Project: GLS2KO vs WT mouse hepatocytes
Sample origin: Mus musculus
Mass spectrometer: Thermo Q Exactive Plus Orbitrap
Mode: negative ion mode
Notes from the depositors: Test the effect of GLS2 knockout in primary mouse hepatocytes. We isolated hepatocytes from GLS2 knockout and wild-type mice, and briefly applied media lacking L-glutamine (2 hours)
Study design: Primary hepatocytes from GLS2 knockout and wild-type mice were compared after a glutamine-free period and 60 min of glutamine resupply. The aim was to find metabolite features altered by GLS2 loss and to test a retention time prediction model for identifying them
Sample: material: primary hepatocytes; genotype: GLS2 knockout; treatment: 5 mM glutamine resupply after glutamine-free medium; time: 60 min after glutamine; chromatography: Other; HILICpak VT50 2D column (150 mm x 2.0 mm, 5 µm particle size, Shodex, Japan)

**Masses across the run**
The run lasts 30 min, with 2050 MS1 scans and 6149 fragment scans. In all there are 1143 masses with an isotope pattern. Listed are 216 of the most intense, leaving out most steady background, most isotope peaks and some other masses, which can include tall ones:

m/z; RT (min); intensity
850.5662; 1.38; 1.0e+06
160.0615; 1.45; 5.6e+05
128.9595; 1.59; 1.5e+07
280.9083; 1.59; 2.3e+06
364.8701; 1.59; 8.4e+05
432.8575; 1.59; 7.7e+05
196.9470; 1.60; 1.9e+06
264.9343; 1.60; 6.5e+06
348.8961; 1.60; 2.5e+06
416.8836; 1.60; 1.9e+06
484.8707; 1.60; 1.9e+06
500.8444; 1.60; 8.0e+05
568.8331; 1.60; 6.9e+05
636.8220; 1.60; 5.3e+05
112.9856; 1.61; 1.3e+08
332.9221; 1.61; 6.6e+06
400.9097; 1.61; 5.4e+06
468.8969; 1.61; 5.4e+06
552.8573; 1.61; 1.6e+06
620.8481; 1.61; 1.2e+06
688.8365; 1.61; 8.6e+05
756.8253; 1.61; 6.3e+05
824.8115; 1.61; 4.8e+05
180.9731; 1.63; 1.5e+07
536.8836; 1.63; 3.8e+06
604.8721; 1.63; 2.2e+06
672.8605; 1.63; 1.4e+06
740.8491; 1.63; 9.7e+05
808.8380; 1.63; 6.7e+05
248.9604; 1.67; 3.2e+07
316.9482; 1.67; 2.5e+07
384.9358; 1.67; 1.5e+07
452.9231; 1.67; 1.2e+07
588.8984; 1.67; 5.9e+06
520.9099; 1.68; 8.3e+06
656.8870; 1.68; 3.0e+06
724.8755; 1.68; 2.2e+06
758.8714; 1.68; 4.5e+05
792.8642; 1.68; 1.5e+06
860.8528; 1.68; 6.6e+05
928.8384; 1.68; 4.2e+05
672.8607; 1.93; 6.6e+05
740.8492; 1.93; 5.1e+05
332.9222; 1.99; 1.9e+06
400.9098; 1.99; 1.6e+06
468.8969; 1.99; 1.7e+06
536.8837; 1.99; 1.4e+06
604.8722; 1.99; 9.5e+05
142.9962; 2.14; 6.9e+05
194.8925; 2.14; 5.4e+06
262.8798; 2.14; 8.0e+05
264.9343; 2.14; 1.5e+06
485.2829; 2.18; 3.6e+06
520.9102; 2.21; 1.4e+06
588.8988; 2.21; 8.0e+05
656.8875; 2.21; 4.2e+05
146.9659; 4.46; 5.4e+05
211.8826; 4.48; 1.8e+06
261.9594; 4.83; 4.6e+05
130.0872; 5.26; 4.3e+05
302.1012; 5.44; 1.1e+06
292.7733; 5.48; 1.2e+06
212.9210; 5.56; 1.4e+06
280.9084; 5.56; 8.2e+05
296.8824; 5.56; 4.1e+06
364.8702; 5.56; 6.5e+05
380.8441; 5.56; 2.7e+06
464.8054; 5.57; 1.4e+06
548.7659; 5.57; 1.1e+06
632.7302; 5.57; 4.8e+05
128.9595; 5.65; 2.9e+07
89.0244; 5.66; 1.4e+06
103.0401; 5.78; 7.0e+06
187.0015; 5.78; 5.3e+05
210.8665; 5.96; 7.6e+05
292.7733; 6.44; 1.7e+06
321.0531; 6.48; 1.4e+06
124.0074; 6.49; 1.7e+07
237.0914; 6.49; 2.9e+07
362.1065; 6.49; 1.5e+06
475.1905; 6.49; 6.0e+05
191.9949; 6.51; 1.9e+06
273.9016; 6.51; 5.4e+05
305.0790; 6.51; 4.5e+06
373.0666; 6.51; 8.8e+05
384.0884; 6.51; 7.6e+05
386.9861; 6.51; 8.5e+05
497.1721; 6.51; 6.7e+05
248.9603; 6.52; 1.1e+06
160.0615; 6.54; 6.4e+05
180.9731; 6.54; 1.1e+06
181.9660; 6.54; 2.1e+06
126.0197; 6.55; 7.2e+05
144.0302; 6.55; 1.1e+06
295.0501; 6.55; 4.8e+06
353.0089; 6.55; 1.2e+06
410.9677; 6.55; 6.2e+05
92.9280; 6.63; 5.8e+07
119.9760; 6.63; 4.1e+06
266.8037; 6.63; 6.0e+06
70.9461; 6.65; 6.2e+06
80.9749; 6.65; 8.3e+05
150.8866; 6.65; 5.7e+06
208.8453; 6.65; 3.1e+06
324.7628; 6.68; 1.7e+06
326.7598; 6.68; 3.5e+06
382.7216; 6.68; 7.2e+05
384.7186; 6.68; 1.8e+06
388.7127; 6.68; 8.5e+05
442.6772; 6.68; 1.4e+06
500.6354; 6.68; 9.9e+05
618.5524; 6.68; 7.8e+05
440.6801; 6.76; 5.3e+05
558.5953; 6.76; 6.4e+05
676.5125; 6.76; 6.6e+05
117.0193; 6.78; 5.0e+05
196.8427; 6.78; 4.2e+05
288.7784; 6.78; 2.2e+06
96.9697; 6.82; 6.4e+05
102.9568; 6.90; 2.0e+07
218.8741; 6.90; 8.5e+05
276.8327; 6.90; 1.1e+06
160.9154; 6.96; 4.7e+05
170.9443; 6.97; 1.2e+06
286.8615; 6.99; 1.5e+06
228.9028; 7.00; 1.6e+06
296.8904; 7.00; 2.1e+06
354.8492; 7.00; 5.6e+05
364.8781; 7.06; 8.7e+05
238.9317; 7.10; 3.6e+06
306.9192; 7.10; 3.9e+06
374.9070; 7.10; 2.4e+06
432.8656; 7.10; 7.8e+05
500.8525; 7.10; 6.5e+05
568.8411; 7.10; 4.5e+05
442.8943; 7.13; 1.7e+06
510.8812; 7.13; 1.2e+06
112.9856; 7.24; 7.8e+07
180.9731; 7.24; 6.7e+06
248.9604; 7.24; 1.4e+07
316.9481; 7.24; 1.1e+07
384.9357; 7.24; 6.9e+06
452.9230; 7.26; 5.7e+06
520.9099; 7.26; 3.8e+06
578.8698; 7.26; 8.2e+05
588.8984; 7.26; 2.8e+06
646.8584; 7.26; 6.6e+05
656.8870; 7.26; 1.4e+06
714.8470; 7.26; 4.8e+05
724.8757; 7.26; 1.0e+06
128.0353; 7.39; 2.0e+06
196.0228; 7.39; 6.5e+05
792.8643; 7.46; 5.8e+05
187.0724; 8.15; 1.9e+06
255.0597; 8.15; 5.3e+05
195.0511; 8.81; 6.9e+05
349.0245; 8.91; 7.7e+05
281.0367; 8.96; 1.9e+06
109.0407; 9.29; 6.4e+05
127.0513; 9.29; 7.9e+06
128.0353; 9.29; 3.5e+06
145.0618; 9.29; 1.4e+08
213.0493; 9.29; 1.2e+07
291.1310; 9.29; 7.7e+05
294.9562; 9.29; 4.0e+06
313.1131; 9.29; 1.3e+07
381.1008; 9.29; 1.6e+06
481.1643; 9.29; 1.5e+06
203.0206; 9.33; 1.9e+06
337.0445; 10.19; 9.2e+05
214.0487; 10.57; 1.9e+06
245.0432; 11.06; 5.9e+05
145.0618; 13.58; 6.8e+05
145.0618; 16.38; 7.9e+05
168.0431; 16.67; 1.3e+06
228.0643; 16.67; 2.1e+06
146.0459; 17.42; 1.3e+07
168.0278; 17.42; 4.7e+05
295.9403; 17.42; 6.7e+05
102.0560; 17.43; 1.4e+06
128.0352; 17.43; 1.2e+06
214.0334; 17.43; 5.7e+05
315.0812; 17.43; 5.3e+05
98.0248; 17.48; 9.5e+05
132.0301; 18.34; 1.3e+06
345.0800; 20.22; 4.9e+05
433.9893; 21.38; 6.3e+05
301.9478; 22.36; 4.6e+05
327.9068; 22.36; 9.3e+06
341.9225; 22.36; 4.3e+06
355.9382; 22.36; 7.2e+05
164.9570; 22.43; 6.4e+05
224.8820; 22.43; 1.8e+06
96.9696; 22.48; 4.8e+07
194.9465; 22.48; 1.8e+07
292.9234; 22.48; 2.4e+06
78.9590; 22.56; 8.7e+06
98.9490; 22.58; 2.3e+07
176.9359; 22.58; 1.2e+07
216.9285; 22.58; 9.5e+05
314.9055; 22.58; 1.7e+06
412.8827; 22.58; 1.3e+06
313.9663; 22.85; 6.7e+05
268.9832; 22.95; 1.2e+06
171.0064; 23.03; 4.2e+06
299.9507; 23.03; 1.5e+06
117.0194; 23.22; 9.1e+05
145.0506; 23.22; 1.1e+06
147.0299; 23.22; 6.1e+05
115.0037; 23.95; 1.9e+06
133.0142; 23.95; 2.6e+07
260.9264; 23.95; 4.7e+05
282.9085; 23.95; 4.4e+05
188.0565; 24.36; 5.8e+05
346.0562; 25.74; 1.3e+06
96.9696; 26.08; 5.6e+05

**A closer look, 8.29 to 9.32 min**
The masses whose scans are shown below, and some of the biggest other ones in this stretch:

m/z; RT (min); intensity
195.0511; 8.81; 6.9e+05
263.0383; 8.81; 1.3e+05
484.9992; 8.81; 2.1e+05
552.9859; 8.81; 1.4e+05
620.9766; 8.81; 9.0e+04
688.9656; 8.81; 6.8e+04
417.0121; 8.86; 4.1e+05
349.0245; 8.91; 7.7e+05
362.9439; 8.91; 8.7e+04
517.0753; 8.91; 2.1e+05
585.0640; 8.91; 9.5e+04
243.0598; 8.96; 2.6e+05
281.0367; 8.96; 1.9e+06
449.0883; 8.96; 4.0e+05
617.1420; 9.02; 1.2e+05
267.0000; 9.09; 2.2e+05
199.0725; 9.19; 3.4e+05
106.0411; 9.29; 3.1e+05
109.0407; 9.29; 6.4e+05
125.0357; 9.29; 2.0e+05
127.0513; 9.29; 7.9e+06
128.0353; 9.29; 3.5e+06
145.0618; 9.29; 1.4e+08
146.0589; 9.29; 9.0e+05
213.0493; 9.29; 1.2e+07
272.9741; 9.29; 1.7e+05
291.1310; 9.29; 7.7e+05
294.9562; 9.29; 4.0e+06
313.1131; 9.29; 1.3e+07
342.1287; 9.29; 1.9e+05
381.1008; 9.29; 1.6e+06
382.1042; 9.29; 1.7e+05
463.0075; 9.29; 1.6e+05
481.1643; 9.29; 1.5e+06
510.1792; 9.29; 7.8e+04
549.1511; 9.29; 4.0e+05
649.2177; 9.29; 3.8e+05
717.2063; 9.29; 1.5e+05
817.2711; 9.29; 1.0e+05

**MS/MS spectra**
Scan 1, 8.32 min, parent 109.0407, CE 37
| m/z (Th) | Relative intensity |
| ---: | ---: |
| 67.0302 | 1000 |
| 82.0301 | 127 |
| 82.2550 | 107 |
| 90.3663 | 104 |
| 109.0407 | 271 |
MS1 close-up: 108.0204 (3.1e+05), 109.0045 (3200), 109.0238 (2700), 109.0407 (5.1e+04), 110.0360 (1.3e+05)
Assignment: Likely formula C5H6N2O ([M-H]-, ion C5H5N2O-).
Chance of each structure for C5H6N2O [M-H]-: N-[(Z)-2-cyanoethenyl]acetamide, CC(=O)NC=CC#N 0.31; N-(1-cyanoethenyl)acetamide, C=C(C#N)NC(C)=O 0.12; 1-Acetylimidazole, CC(=O)n1ccnc1 0.04; other 0.53
Peak assignments: 67.0302 C3H3N2-; 82.0301 C4H4NO-; 109.0407 C5H5N2O- precursor

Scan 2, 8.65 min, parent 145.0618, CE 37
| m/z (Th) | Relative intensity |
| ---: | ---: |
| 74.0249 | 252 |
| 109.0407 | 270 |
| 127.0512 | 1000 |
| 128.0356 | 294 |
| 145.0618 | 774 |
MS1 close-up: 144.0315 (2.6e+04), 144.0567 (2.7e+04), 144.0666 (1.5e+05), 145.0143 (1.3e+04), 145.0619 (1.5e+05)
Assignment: Likely Glutamine, NC(=O)CCC(N)C(=O)O or a close isomer (C5H10N2O3, [M-H]-). Class: Carboxylic acids and derivatives.
Chance of each structure for C5H10N2O3 [M-H]-: Glutamine, NC(=O)CCC(N)C(=O)O 0.43; other 0.57
Peak assignments: 74.0249 C2H4NO2-; 109.0407 C5H5N2O-; 127.0512 C5H7N2O2-; 128.0356 C5H6NO3-; 145.0618 C5H9N2O3- precursor

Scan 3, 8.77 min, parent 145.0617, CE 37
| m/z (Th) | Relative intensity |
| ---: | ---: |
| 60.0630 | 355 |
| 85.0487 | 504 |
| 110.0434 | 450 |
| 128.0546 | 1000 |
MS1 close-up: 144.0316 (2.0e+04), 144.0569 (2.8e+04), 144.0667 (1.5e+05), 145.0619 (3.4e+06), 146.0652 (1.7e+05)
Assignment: Ion formula C5H9N2O3-; adduct and structure open. Much of the strong signal is not assigned to this ion.

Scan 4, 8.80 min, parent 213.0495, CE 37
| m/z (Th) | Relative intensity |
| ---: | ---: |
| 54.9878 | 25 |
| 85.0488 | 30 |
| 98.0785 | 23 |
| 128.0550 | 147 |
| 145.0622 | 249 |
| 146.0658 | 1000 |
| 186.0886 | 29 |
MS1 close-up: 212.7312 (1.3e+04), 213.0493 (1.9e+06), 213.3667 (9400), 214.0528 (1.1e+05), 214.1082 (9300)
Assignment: Comes out with scan 2, and the two masses fit one molecule, C5H10N2O3, as [M-H]- there and [M-H+HCOONa]- here. That would make the ion C6H10N2NaO5-.

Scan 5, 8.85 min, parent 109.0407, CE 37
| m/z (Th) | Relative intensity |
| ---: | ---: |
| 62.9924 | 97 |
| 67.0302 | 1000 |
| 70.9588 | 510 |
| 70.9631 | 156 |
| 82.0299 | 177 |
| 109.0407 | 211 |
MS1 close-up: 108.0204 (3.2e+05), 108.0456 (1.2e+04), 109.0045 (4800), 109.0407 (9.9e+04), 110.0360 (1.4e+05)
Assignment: This mass peaks at the same time as that of scan 2, which has this ion among its fragments, so it may be a piece broken off in the ion source. Going by this scan only: Likely formula C5H6N2O ([M-H]-, ion C5H5N2O-).
Chance of each structure for C5H6N2O [M-H]-: 1-Acetylimidazole, CC(=O)n1ccnc1 0.34; N-[(Z)-2-cyanoethenyl]acetamide, CC(=O)NC=CC#N 0.03; other 0.63
Peak assignments: 67.0302 C3H3N2-; 82.0299 C4H4NO-; 109.0407 C5H5N2O- precursor

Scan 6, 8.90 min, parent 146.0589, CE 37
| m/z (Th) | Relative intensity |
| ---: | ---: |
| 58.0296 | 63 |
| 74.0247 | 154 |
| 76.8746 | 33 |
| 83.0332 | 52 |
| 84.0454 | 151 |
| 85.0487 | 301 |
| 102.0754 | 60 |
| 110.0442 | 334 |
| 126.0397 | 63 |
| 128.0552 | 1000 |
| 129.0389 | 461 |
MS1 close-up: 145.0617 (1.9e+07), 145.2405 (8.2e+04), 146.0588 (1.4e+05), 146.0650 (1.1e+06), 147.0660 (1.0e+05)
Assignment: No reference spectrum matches. No confident formula. The spectrum may be mixed.

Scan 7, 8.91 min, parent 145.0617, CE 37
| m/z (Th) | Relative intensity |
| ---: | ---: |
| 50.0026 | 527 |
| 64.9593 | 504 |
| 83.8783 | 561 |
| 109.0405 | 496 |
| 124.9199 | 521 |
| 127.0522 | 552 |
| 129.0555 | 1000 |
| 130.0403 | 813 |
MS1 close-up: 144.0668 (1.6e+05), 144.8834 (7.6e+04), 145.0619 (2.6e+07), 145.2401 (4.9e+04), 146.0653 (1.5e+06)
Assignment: Likely formula C5H10N2O3 ([M-H]-, ion C5H9N2O3-). Much of the strong signal is not assigned to this ion.

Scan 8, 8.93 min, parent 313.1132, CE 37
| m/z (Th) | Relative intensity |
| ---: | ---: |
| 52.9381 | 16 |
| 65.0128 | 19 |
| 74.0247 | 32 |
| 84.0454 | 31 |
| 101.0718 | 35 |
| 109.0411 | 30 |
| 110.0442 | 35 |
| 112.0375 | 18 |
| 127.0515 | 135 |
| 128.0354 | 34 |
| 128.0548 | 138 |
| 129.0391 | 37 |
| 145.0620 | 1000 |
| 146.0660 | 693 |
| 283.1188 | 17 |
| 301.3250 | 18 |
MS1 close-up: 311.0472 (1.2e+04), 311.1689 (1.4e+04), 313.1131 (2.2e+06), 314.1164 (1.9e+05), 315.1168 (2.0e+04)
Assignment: This mass peaks at the same time as that of scan 2, and the two masses fit one molecule, C5H10N2O3, as [M-H]- there and [2M+Na-2H]- here. Going by this scan only: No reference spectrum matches. No confident formula.

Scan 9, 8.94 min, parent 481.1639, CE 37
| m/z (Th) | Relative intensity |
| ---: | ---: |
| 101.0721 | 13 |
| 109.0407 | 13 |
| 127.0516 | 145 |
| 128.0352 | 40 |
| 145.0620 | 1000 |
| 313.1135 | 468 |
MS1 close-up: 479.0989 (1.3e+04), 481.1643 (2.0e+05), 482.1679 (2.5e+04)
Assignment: Probably not a sample metabolite as such: magnesium adduct ion, MgC15H29N4O12-.

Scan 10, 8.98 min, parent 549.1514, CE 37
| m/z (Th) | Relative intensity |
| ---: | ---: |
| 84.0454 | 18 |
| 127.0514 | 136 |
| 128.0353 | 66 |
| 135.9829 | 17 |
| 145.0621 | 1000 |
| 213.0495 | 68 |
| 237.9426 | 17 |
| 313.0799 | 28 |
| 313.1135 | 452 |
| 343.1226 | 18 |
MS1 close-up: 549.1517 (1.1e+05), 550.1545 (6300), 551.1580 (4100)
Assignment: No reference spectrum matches. Formula candidates: C28H25N2O10- 0.53. Top candidate: [M-H]- of C28H26N2O10. Under C28H25N2O10-: fragment formulas: 145.0621 C5H9N2O3-, 128.0353 C5H6NO3-, 127.0514 C5H7N2O2-.

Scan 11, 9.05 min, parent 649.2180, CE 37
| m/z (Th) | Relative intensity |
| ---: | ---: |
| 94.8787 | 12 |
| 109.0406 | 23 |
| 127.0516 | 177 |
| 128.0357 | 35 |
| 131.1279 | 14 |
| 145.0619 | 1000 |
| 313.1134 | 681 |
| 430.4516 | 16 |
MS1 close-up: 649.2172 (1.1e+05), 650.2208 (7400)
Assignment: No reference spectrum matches. No confident formula.

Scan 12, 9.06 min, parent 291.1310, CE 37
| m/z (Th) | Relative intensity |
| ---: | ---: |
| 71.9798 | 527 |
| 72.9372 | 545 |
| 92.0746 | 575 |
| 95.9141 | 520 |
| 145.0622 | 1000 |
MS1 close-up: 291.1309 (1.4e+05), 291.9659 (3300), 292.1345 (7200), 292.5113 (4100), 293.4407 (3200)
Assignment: This mass peaks at the same time as that of scan 2, and together they fit one molecule, C5H10N2O3, as [M-H]- there and [2M-H]- here. So this ion is probably C10H19N4O6-.

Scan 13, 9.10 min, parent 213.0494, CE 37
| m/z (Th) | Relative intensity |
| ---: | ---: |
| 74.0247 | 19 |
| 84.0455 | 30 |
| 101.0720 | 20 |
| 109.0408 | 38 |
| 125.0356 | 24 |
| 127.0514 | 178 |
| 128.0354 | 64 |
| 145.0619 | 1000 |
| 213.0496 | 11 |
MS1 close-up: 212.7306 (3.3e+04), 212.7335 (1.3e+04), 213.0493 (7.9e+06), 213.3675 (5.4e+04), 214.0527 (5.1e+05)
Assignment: This mass peaks at the same time as that of scan 2, and together they fit one molecule, C5H10N2O3, as [M-H]- there and [M-H+HCOONa]- here. [M-H+HCOONa]- of C5H10N2O3, probably Glutamine, NC(=O)CCC(N)C(=O)O. Class: Carboxylic acids and derivatives. Another ion of the same compound would help confirm this.
Peak assignments: 127.0514 C5H7N2O2-; 128.0354 C5H6NO3-; 145.0619 C5H9N2O3-; 213.0496 C6H10N2NaO5- precursor

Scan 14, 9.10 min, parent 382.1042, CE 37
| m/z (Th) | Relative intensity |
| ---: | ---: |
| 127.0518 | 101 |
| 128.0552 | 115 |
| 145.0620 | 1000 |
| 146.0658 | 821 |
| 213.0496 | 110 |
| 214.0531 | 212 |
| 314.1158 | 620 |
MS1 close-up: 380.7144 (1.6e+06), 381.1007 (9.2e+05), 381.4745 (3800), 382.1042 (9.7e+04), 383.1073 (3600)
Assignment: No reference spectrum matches. No confident formula.

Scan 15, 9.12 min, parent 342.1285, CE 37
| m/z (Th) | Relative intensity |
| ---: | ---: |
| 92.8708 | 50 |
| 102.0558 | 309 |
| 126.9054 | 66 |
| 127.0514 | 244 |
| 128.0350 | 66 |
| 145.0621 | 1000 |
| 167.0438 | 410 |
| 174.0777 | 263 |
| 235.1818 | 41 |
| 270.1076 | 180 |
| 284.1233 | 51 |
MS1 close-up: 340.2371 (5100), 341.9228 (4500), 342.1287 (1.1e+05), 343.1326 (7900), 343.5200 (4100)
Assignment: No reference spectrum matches. No confident formula.

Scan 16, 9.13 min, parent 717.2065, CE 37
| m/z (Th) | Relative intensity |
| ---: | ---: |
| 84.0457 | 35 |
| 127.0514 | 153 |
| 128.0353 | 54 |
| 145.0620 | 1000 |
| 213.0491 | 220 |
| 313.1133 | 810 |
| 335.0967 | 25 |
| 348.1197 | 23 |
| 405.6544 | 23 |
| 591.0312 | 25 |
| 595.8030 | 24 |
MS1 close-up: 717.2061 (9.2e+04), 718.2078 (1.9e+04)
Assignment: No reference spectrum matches. No confident formula.

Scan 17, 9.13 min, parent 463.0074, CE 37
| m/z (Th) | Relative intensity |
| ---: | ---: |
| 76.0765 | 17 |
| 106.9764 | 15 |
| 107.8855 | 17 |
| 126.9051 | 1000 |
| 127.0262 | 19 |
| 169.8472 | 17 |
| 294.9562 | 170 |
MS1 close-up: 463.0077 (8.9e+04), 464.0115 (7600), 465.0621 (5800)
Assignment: Likely inorganic or metal-containing ion.

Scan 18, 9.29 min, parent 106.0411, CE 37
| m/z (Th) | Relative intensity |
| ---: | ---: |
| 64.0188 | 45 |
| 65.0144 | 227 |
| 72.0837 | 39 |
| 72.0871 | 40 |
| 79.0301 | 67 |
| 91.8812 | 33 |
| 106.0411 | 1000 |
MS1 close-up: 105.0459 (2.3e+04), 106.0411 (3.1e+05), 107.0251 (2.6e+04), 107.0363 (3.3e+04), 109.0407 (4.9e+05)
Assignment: Likely formula C5H5N3 ([M-H]-, ion C5H4N3-).
Peak assignments: 64.0188 C4H2N-; 65.0144 C3HN2-; 79.0301 C4H3N2-; 106.0411 C5H4N3- precursor

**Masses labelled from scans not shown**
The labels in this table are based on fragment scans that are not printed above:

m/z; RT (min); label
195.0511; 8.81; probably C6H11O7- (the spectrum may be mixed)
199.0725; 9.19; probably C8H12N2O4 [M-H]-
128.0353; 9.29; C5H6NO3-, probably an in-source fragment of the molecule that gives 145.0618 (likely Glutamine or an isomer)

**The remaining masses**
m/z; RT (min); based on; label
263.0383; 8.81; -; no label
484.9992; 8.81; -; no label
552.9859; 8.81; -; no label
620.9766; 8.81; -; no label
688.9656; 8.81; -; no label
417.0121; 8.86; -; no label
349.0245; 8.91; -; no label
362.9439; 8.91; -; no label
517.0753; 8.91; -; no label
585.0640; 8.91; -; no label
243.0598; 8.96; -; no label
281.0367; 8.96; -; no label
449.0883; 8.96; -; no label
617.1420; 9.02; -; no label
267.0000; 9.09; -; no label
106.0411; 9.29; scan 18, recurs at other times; probably C5H5N3 [M-H]- (perhaps background, or a peak's tail)
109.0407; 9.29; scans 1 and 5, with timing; C5H5N2O-, probably an in-source fragment of the molecule that gives 145.0618 (likely Glutamine or an isomer)
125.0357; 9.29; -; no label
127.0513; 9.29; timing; probably [M-H-H2O]- of the molecule that gives 145.0618 (likely Glutamine or an isomer)
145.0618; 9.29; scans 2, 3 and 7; likely Glutamine or an isomer, C5H10N2O3 [M-H]-
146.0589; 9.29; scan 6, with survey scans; probably an isotope peak of 145.0618
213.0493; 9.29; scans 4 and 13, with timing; probably [M-H+HCOONa]- of the molecule that gives 145.0618 (likely Glutamine or an isomer)
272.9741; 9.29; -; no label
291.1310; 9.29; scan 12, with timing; probably [2M-H]- of the molecule that gives 145.0618 (likely Glutamine or an isomer)
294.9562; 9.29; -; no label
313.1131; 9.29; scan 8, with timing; probably [2M+Na-2H]- of the molecule that gives 145.0618 (likely Glutamine or an isomer)
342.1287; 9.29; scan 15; no label
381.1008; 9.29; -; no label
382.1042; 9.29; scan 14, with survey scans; probably an isotope peak of 381.1008
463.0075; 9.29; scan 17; probably an inorganic or metal-containing ion
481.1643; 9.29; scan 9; probably a magnesium adduct ion
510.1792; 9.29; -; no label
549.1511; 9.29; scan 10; no label
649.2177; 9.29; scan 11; no label
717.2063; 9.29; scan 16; no label
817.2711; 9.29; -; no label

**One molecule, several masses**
- At 9.29 min, 7 masses probably come from one molecule, likely Glutamine or an isomer (C5H10N2O3): 145.0618 [M-H]-, 213.0493 [M-H+HCOONa]-, 127.0513 [M-H-H2O]-, 291.1310 [2M-H]-, 313.1131 [2M+Na-2H]-, 109.0407 fragment and 128.0353 fragment.